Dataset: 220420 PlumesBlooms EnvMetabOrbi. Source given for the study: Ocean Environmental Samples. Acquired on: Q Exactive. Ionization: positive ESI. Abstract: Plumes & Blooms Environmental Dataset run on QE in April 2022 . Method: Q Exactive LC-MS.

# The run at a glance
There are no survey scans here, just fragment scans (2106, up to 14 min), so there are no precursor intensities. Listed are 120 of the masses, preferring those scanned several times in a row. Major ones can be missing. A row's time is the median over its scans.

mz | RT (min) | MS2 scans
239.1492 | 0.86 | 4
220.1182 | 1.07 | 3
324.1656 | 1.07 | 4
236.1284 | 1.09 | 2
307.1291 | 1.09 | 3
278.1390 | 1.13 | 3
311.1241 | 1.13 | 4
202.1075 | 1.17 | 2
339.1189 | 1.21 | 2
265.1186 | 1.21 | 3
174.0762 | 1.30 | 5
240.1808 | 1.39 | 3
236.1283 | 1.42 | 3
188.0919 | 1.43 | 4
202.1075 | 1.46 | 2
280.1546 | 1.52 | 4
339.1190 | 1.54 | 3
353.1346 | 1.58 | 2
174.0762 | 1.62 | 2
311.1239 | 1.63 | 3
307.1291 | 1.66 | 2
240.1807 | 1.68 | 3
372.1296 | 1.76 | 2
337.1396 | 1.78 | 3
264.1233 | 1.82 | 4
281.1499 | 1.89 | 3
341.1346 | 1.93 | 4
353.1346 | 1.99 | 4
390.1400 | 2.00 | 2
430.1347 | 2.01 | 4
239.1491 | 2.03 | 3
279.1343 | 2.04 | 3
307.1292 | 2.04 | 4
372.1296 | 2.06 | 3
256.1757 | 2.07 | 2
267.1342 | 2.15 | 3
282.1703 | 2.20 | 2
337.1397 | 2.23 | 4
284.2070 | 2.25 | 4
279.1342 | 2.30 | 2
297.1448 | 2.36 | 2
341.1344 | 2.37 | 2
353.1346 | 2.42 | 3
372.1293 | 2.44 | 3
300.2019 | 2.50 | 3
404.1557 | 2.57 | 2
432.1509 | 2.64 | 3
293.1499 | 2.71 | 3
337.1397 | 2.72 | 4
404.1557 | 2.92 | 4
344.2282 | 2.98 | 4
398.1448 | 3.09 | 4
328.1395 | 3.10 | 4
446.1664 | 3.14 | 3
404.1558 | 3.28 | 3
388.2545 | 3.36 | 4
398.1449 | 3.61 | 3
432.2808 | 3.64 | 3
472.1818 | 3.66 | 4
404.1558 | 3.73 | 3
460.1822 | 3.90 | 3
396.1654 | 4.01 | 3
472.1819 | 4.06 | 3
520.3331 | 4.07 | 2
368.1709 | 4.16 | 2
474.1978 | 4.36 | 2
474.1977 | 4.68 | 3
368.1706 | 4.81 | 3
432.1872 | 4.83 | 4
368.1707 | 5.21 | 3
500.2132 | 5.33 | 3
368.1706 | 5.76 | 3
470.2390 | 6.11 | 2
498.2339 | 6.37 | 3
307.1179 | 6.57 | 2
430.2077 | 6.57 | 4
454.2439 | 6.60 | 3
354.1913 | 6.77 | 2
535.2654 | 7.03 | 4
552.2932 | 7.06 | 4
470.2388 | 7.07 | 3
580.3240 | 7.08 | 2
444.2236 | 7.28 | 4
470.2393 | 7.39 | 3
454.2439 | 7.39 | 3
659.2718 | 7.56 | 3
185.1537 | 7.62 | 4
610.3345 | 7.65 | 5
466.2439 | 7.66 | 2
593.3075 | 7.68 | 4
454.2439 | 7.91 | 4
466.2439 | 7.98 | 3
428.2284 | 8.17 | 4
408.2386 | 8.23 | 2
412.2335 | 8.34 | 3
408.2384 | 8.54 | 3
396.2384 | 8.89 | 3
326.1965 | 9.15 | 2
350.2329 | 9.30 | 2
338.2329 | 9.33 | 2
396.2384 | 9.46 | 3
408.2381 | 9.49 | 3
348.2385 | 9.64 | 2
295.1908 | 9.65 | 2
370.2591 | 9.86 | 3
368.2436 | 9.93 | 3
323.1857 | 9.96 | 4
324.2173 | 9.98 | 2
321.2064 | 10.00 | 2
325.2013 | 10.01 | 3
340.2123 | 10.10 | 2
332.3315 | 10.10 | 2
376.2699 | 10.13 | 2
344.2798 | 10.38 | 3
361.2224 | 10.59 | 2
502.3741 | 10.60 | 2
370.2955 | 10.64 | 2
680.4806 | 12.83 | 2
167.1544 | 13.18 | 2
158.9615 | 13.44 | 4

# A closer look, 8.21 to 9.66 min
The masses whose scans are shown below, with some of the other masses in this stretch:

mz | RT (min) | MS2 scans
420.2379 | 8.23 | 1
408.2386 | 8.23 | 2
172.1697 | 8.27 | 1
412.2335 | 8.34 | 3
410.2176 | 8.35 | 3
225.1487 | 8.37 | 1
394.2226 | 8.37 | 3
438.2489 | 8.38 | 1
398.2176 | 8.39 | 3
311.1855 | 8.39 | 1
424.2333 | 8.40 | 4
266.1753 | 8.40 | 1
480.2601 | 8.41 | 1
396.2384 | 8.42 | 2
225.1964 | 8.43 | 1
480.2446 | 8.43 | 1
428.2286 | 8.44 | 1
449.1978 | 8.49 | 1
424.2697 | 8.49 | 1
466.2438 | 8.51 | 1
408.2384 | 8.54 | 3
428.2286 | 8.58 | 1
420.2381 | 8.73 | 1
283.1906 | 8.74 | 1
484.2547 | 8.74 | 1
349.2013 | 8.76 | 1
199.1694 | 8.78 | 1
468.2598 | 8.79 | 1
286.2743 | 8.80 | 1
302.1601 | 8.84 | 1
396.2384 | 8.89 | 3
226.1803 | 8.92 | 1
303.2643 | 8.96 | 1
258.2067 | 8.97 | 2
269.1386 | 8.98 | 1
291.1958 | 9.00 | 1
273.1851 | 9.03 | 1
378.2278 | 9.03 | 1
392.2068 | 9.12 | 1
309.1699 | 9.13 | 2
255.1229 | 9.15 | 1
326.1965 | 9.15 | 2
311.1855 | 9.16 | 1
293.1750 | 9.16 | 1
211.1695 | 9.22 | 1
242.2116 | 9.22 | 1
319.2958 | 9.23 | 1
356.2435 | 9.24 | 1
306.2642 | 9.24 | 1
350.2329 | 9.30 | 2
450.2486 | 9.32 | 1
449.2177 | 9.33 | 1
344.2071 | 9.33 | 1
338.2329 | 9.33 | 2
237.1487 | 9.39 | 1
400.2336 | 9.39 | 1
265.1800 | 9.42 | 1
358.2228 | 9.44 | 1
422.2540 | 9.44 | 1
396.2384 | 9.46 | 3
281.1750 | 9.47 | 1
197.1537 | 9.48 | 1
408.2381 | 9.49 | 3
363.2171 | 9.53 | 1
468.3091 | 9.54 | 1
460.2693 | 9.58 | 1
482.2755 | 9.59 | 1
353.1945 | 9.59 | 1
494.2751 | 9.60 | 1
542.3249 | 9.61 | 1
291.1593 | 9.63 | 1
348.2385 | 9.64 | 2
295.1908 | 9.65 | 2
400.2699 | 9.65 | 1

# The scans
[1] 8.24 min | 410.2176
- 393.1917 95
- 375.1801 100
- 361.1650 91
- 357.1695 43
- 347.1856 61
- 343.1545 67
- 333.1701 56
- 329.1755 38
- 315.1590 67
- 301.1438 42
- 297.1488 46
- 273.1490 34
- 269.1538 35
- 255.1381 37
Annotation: Likely formula C21H28O7 ([M+NH4]+, ion C21H32NO7+).
Fragment ions:
393.1917 = C21H29O7+ loss of NH3
375.1801 = C21H27O6+ loss of H2O + NH3
361.1650 = C20H25O6+
357.1695 = C21H25O5+ loss of 2 H2O + NH3
347.1856 = C20H27O5+ loss of CH5NO2
343.1545 = C20H23O5+
333.1701 = C19H25O5+ loss of C2H7NO2
329.1755 = C20H25O4+
315.1590 = C19H23O4+
301.1438 = C18H21O4+
297.1488 = C19H21O3+
273.1490 = C17H21O3+
269.1538 = C18H21O2+

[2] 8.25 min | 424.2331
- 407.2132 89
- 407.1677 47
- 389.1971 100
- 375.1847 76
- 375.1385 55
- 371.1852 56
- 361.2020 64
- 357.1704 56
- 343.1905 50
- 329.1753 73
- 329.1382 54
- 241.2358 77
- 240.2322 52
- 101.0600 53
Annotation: The ion is C22H34NO7+.
Fragment ions:
389.1971 = C22H29O6+ loss of H2O + NH3
371.1852 = C22H27O5+ loss of 2 H2O + NH3
361.2020 = C21H29O5+ loss of CH5NO2
357.1704 = C21H25O5+
343.1905 = C21H27O4+
329.1753 = C20H25O4+
329.1382 = C19H21O5+
240.2322 = C15H30NO+
101.0600 = C5H9O2+

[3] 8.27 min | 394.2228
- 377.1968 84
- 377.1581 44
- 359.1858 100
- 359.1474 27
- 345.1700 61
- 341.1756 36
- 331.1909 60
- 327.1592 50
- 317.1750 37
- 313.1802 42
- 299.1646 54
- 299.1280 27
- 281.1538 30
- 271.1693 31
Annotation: Likely formula C21H28O6 ([M+NH4]+, ion C21H32NO6+).
Fragment ions:
377.1968 = C21H29O6+ loss of NH3
359.1858 = C21H27O5+ loss of H2O + NH3
345.1700 = C20H25O5+
341.1756 = C21H25O4+ loss of 2 H2O + NH3
331.1909 = C20H27O4+ loss of CH5NO2
327.1592 = C20H23O4+
317.1750 = C19H25O4+ loss of C2H7NO2
313.1802 = C20H25O3+
299.1646 = C19H23O3+
299.1280 = C18H19O4+
281.1538 = C19H21O2+
271.1693 = C18H23O2+

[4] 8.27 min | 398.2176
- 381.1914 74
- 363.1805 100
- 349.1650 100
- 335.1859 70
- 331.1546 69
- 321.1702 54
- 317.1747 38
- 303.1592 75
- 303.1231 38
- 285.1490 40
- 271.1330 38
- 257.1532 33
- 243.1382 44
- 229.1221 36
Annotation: Likely formula C20H28O7 ([M+NH4]+, ion C20H32NO7+).
Fragment ions:
381.1914 = C20H29O7+ loss of NH3
363.1805 = C20H27O6+ loss of H2O + NH3
349.1650 = C19H25O6+
335.1859 = C19H27O5+ loss of CH5NO2
331.1546 = C19H23O5+
321.1702 = C18H25O5+ loss of C2H7NO2
317.1747 = C19H25O4+
303.1592 = C18H23O4+
303.1231 = C17H19O5+
285.1490 = C18H21O3+
271.1330 = C17H19O3+
257.1532 = C17H21O2+

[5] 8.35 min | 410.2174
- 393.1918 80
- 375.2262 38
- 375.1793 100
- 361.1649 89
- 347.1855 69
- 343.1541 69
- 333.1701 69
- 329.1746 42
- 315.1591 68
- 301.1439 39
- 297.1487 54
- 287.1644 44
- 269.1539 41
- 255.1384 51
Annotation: Likely formula C21H28O7 ([M+NH4]+, ion C21H32NO7+).
Fragment ions:
393.1918 = C21H29O7+ loss of NH3
361.1649 = C20H25O6+
347.1855 = C20H27O5+ loss of CH5NO2
343.1541 = C20H23O5+
333.1701 = C19H25O5+ loss of C2H7NO2
329.1746 = C20H25O4+
315.1591 = C19H23O4+
301.1439 = C18H21O4+
297.1487 = C19H21O3+
287.1644 = C18H23O3+
269.1539 = C18H21O2+

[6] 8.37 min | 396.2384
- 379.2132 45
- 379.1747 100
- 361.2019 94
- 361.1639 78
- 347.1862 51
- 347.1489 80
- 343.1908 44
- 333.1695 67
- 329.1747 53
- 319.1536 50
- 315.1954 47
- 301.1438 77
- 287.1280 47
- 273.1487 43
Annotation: Likely formula C21H30O6 ([M+NH4]+, ion C21H34NO6+).
Fragment ions:
379.2132 = C21H31O6+ loss of NH3
361.2019 = C21H29O5+ loss of H2O + NH3
347.1862 = C20H27O5+
343.1908 = C21H27O4+ loss of 2 H2O + NH3
333.1695 = C19H25O5+
329.1747 = C20H25O4+
319.1536 = C18H23O5+
315.1954 = C20H27O3+
301.1438 = C18H21O4+

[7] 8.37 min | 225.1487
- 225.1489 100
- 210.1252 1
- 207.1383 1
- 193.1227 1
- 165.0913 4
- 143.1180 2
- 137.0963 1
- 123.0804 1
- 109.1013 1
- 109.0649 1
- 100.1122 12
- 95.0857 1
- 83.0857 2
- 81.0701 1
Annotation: Likely formula C13H20O3 ([M+H]+, ion C13H21O3+).

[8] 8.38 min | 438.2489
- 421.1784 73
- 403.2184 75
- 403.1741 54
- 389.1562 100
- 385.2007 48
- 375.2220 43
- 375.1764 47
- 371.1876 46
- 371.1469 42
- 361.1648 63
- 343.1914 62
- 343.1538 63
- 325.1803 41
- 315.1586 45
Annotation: Likely formula C23H32O7 ([M+NH4]+, ion C23H36NO7+).

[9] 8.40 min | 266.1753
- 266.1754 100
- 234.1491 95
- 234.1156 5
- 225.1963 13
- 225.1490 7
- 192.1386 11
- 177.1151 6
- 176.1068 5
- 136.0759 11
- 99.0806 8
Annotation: The ion is C15H24NO3+.
Fragment ions:
266.1754 = C15H24NO3+ precursor
234.1491 = C14H20NO2+ loss of CH4O
225.1490 = C13H21O3+ loss of C2H3N
192.1386 = C12H18NO+ loss of C3H6O2
176.1068 = C11H14NO+ loss of C4H10O2
136.0759 = C8H10NO+
99.0806 = C6H11O+

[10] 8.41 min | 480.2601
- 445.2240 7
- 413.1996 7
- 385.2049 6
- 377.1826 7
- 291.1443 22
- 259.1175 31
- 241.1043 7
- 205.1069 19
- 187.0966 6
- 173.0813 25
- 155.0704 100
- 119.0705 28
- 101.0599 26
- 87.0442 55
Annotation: Likely formula C25H34O8 ([M+NH4]+, ion C25H38NO8+). A better scan would help confirm this.
Fragment ions:
445.2240 = C25H33O7+ loss of H2O + NH3
291.1443 = C13H23O7+
259.1175 = C12H19O6+
205.1069 = C9H17O5+
187.0966 = C9H15O4+
173.0813 = C8H13O4+
155.0704 = C8H11O3+
119.0705 = C5H11O3+
101.0599 = C5H9O2+
87.0442 = C4H7O2+

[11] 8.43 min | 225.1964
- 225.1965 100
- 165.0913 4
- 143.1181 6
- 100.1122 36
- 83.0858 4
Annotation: [M+H]+ of C13H24N2O; best candidate, uncertain: Dicyclohexylurea, O=C(NC1CCCCC1)NC1CCCCC1.
Fragment ions:
225.1965 = C13H25N2O+ precursor
143.1181 = C7H15N2O+ loss of C6H10
100.1122 = C6H14N+
83.0858 = C6H11+
Chance of each structure for C13H24N2O [M+H]+:
Dicyclohexylurea, O=C(NC1CCCCC1)NC1CCCCC1: 0.70
something else: 0.30

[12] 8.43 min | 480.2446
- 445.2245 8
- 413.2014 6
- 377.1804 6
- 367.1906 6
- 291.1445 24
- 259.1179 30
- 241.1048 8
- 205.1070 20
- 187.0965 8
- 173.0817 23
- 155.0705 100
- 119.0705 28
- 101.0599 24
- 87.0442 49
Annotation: Likely formula C21H34O11 ([M+NH4]+, ion C21H38NO11+).
Fragment ions:
413.2014 = C17H33O11+ loss of C4H5N
377.1804 = C17H29O9+
291.1445 = C13H23O7+
259.1179 = C12H19O6+
205.1070 = C9H17O5+
187.0965 = C9H15O4+
173.0817 = C8H13O4+
155.0705 = C8H11O3+
119.0705 = C5H11O3+
101.0599 = C5H9O2+
87.0442 = C4H7O2+

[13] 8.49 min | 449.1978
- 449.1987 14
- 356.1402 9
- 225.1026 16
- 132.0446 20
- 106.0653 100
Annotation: Best ion formula, uncertain: C28H25N4O2+.
Fragment ions:
449.1987 = C28H25N4O2+ precursor
356.1402 = C22H18N3O2+ loss of C6H7N
225.1026 = C14H13N2O+
132.0446 = C8H6NO+
106.0653 = C7H8N+
Chance of each structure for C28H24N4O2 [M+H]+:
Nc1ccc(Cc2ccc(NC(=O)Nc3ccc(Cc4ccc(N=C=O)cc4)cc3)cc2)cc1: 0.12
O=C1Nc2ccc(cc2)Cc2ccc(cc2)NC(=O)Nc2ccc(cc2)Cc2ccc(cc2)N1 (in silico): 0.04
something else: 0.84

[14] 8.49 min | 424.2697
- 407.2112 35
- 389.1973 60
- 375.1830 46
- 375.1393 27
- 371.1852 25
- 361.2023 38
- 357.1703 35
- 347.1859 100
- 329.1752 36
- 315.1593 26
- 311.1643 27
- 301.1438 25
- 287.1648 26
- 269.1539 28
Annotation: Likely formula C23H34O6 ([M+NH4]+, ion C23H38NO6+). Some main peaks are unassigned, so the spectrum may be mixed.

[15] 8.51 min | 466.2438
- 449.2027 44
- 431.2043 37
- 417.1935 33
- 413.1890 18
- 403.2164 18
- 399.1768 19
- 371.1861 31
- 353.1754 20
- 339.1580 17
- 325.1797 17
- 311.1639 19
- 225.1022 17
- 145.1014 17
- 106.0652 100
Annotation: Best ion formula, uncertain: C24H36NO8+.
Fragment ions:
371.1861 = C22H27O5+
353.1754 = C22H25O4+
325.1797 = C21H25O3+
145.1014 = C11H13+

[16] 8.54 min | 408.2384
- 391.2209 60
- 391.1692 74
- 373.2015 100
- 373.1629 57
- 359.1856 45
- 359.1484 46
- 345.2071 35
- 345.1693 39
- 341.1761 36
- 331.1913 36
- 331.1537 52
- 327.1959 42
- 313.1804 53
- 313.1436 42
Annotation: Likely formula C22H30O6 ([M+NH4]+, ion C22H34NO6+).
Fragment ions:
373.2015 = C22H29O5+ loss of H2O + NH3
359.1856 = C21H27O5+
345.2071 = C21H29O4+ loss of CH5NO2
345.1693 = C20H25O5+
341.1761 = C21H25O4+
331.1913 = C20H27O4+ loss of C2H7NO2
331.1537 = C19H23O5+
327.1959 = C21H27O3+
313.1804 = C20H25O3+
313.1436 = C19H21O4+

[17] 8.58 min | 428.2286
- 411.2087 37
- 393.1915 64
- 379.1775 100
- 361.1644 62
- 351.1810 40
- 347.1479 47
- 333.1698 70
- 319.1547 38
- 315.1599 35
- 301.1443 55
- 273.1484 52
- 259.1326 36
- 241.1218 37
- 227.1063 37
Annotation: Likely formula C21H30O8 ([M+NH4]+, ion C21H34NO8+).
Fragment ions:
393.1915 = C21H29O7+ loss of H2O + NH3
361.1644 = C20H25O6+
351.1810 = C19H27O6+ loss of C2H7NO2
333.1698 = C19H25O5+
319.1547 = C18H23O5+
315.1599 = C19H23O4+
301.1443 = C18H21O4+
227.1063 = C15H15O2+

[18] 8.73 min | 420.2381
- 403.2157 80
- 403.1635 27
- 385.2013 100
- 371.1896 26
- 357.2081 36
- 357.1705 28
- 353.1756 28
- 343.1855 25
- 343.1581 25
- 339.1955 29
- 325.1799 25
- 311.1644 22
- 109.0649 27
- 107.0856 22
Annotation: Likely formula C23H30O6 ([M+NH4]+, ion C23H34NO6+).
Fragment ions:
385.2013 = C23H29O5+ loss of H2O + NH3
357.1705 = C21H25O5+
353.1756 = C22H25O4+
339.1955 = C22H27O3+
325.1799 = C21H25O3+
311.1644 = C20H23O3+
109.0649 = C7H9O+
107.0856 = C8H11+

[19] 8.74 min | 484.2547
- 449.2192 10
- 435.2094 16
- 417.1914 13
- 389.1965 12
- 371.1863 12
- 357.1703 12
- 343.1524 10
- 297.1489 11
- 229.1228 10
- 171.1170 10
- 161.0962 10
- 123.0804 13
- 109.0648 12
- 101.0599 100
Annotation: Likely formula C24H34O9 ([M+NH4]+, ion C24H38NO9+).
Fragment ions:
417.1914 = C23H29O7+
389.1965 = C22H29O6+
371.1863 = C22H27O5+
357.1703 = C21H25O5+
229.1228 = C15H17O2+
171.1170 = C13H15+
161.0962 = C11H13O+
123.0804 = C8H11O+
109.0648 = C7H9O+
101.0599 = C5H9O2+

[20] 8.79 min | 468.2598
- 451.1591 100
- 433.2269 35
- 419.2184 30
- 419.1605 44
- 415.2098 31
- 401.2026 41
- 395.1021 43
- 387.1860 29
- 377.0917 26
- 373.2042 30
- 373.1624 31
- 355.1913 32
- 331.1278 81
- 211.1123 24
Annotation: Likely formula C24H34O8 ([M+NH4]+, ion C24H38NO8+).

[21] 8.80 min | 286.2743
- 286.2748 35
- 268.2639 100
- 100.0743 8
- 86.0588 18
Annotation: Likely formula C17H35NO2 ([M+H]+, ion C17H36NO2+). A better scan would help confirm this.
Fragment ions:
286.2748 = C17H36NO2+ precursor
268.2639 = C17H34NO+ loss of H2O

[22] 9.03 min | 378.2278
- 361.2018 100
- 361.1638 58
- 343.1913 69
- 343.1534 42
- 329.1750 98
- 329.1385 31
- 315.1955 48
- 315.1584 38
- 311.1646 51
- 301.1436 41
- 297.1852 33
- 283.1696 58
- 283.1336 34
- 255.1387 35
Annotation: Likely formula C21H28O5 ([M+NH4]+, ion C21H32NO5+).
Fragment ions:
361.2018 = C21H29O5+ loss of NH3
343.1913 = C21H27O4+ loss of H2O + NH3
329.1750 = C20H25O4+
315.1955 = C20H27O3+ loss of CH5NO2
311.1646 = C20H23O3+
301.1436 = C18H21O4+
297.1852 = C20H25O2+
283.1696 = C19H23O2+
283.1336 = C18H19O3+

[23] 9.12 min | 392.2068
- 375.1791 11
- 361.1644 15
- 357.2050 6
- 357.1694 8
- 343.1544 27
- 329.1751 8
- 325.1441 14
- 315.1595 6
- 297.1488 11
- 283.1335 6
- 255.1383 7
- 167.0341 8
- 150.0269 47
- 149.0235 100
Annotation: Likely formula C21H26O6 ([M+NH4]+, ion C21H30NO6+).
Fragment ions:
361.1644 = C20H25O6+ loss of CH5N
357.1694 = C21H25O5+ loss of H2O + NH3
343.1544 = C20H23O5+
329.1751 = C20H25O4+ loss of CH5NO2
325.1441 = C20H21O4+
315.1595 = C19H23O4+ loss of C2H7NO2
297.1488 = C19H21O3+
283.1335 = C18H19O3+
255.1383 = C17H19O2+
167.0341 = C8H7O4+
149.0235 = C8H5O3+

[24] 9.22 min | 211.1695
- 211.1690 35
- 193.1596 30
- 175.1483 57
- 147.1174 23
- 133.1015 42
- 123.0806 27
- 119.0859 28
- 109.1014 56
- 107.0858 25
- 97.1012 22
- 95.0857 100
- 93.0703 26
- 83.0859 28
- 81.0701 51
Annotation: The ion is C13H23O2+.
Fragment ions:
211.1690 = C13H23O2+ precursor
193.1596 = C13H21O+ loss of H2O
175.1483 = C13H19+ loss of 2 H2O
147.1174 = C11H15+
133.1015 = C10H13+
123.0806 = C8H11O+ loss of C5H12O
109.1014 = C8H13+
107.0858 = C8H11+
97.1012 = C7H13+
95.0857 = C7H11+
93.0703 = C7H9+
83.0859 = C6H11+
81.0701 = C6H9+

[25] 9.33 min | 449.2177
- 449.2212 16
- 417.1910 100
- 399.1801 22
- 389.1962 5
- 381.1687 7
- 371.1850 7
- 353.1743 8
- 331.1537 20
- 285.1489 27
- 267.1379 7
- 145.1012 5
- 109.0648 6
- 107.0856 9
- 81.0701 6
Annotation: Likely formula C24H32O8 ([M+H]+, ion C24H33O8+).
Fragment ions:
449.2212 = C24H33O8+ precursor
417.1910 = C23H29O7+ loss of CH4O
399.1801 = C23H27O6+
389.1962 = C22H29O6+ loss of C2H4O2
371.1850 = C22H27O5+ loss of C2H6O3
353.1743 = C22H25O4+
331.1537 = C19H23O5+
285.1489 = C18H21O3+
267.1379 = C18H19O2+
145.1012 = C11H13+
109.0648 = C7H9O+
107.0856 = C8H11+
81.0701 = C6H9+

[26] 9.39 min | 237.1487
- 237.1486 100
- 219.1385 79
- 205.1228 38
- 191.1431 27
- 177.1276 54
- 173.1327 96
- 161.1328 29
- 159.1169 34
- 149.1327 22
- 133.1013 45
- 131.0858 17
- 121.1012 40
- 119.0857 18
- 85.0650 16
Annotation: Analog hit: Damsin | C=C1C(=O)OC2C1CCC(C)C1CCC(=O)C12C | [M+H]+ | delta -12.0000 | -C. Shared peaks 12, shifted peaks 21. Likely C14H20O3, observed as [M+H]+. The formula is firmer than the structure.
Fragment ions:
237.1486 = C14H21O3+ precursor
219.1385 = C14H19O2+ loss of H2O
191.1431 = C13H19O+ loss of CH2O2
177.1276 = C12H17O+ loss of C2H4O2
173.1327 = C13H17+ loss of CH2O2 + H2O
161.1328 = C12H17+ loss of C2H4O3
159.1169 = C12H15+ loss of C2H6O3
149.1327 = C11H17+ loss of C3H4O3
133.1013 = C10H13+
131.0858 = C10H11+
121.1012 = C9H13+
119.0857 = C9H11+
85.0650 = C5H9O+

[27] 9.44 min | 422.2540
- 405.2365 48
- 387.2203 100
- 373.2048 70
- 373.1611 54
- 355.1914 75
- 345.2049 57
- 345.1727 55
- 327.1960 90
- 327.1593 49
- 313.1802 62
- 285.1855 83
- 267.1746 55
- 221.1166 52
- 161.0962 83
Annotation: Likely formula C23H32O6 ([M+NH4]+, ion C23H36NO6+).
Fragment ions:
355.1914 = C22H27O4+
327.1960 = C21H27O3+
327.1593 = C20H23O4+
313.1802 = C20H25O3+
285.1855 = C19H25O2+
221.1166 = C13H17O3+
161.0962 = C11H13O+

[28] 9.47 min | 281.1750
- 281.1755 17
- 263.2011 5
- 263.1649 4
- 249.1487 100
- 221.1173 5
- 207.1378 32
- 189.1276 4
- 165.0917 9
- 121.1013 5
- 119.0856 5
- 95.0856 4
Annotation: Level 3: related to the [M+H]+ ion of Methyl jasmonate, CCC=CCC1C(=O)CCC1CC(=O)OC, with +C3H4O (+56.0262 Da). (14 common, 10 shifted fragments) Ion C16H25O4+, neutral C16H24O4. The scaffold is a hypothesis.
Fragment ions:
281.1755 = C16H25O4+ precursor
263.1649 = C16H23O3+ loss of H2O
249.1487 = C15H21O3+ loss of CH4O
221.1173 = C13H17O3+ loss of C3H8O
207.1378 = C13H19O2+ loss of C3H6O2
189.1276 = C13H17O+ loss of C3H8O3
165.0917 = C10H13O2+
121.1013 = C9H13+
119.0856 = C9H11+
95.0856 = C7H11+

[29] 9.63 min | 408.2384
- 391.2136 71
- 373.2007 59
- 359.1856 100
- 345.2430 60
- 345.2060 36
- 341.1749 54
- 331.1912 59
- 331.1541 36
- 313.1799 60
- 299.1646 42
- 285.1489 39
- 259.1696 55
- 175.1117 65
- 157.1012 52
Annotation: Likely formula C22H30O6 ([M+NH4]+, ion C22H34NO6+).
Fragment ions:
373.2007 = C22H29O5+ loss of H2O + NH3
359.1856 = C21H27O5+
345.2060 = C21H29O4+ loss of CH5NO2
341.1749 = C21H25O4+
331.1912 = C20H27O4+ loss of C2H7NO2
331.1541 = C19H23O5+
313.1799 = C20H25O3+
299.1646 = C19H23O3+
259.1696 = C17H23O2+
175.1117 = C12H15O+
157.1012 = C12H13+

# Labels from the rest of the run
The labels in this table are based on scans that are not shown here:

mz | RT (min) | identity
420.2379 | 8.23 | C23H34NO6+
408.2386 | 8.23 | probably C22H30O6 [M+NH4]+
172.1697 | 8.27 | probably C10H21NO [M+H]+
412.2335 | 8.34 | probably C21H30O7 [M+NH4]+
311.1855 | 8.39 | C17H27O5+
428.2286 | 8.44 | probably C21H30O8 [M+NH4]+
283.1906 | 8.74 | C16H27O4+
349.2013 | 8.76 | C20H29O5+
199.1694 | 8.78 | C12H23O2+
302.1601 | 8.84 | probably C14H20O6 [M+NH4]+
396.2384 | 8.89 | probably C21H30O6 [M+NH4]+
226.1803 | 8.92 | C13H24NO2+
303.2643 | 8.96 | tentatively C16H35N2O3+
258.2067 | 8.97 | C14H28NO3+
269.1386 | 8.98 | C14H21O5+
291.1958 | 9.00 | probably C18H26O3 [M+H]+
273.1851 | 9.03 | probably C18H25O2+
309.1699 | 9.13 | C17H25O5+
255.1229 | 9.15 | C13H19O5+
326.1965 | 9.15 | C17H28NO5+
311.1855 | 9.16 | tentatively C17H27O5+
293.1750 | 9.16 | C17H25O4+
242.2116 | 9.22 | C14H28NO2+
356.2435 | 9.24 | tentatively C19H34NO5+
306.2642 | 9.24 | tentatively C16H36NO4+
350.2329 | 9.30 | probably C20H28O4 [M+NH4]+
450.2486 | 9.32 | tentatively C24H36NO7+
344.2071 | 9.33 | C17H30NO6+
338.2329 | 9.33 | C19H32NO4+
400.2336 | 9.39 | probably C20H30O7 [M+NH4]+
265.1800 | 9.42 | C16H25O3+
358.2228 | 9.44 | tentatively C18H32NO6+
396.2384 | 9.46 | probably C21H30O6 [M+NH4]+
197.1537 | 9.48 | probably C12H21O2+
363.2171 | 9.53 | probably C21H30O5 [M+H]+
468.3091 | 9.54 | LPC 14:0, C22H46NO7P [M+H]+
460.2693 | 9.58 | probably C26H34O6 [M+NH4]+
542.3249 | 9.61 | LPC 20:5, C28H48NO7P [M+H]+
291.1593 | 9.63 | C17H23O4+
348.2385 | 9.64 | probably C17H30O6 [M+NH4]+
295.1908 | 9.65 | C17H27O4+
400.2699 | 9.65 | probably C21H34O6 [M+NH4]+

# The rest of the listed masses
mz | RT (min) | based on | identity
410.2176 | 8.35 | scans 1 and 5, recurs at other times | probably C21H28O7 [M+NH4]+ (perhaps background, or a peak's tail)
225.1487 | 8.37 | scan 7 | probably C13H20O3 [M+H]+
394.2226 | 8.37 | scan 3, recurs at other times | probably C21H28O6 [M+NH4]+ (perhaps background, or a peak's tail)
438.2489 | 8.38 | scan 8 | probably C23H32O7 [M+NH4]+
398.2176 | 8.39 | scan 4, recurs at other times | probably C20H28O7 [M+NH4]+ (perhaps background, or a peak's tail)
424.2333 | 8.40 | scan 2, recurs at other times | C22H34NO7+ (perhaps background, or a peak's tail)
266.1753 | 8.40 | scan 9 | C15H24NO3+
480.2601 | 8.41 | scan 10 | probably C25H34O8 [M+NH4]+
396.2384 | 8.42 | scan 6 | probably C21H30O6 [M+NH4]+
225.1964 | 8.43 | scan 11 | tentatively Dicyclohexylurea, C13H24N2O [M+H]+, usually a lab contaminant
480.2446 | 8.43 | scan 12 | probably C21H34O11 [M+NH4]+
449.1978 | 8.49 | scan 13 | tentatively C28H25N4O2+
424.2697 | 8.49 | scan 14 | probably C23H34O6 [M+NH4]+ (the spectrum may be mixed)
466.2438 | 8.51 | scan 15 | tentatively C24H36NO8+
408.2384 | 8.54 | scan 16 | probably C22H30O6 [M+NH4]+
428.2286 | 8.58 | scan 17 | probably C21H30O8 [M+NH4]+
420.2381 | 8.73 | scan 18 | probably C23H30O6 [M+NH4]+
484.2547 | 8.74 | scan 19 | probably C24H34O9 [M+NH4]+
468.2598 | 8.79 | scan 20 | probably C24H34O8 [M+NH4]+
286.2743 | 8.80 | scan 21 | probably C17H35NO2 [M+H]+
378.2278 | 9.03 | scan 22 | probably C21H28O5 [M+NH4]+
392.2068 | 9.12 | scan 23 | probably C21H26O6 [M+NH4]+
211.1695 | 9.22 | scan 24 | C13H23O2+
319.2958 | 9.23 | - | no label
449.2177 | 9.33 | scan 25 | probably C24H32O8 [M+H]+
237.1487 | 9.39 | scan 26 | probably C14H20O3 [M+H]+
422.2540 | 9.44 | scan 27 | probably C23H32O6 [M+NH4]+
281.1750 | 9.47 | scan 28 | probably C16H24O4 [M+H]+
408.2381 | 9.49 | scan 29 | probably C22H30O6 [M+NH4]+
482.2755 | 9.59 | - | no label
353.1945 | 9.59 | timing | probably [M+Na]+ of the molecule that gives 348.2385 (C17H30O6)
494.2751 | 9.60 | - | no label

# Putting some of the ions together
- At 9.64 min, 2 masses probably come from one molecule, C17H30O6: 348.2385 [M+NH4]+ and 353.1945 [M+Na]+.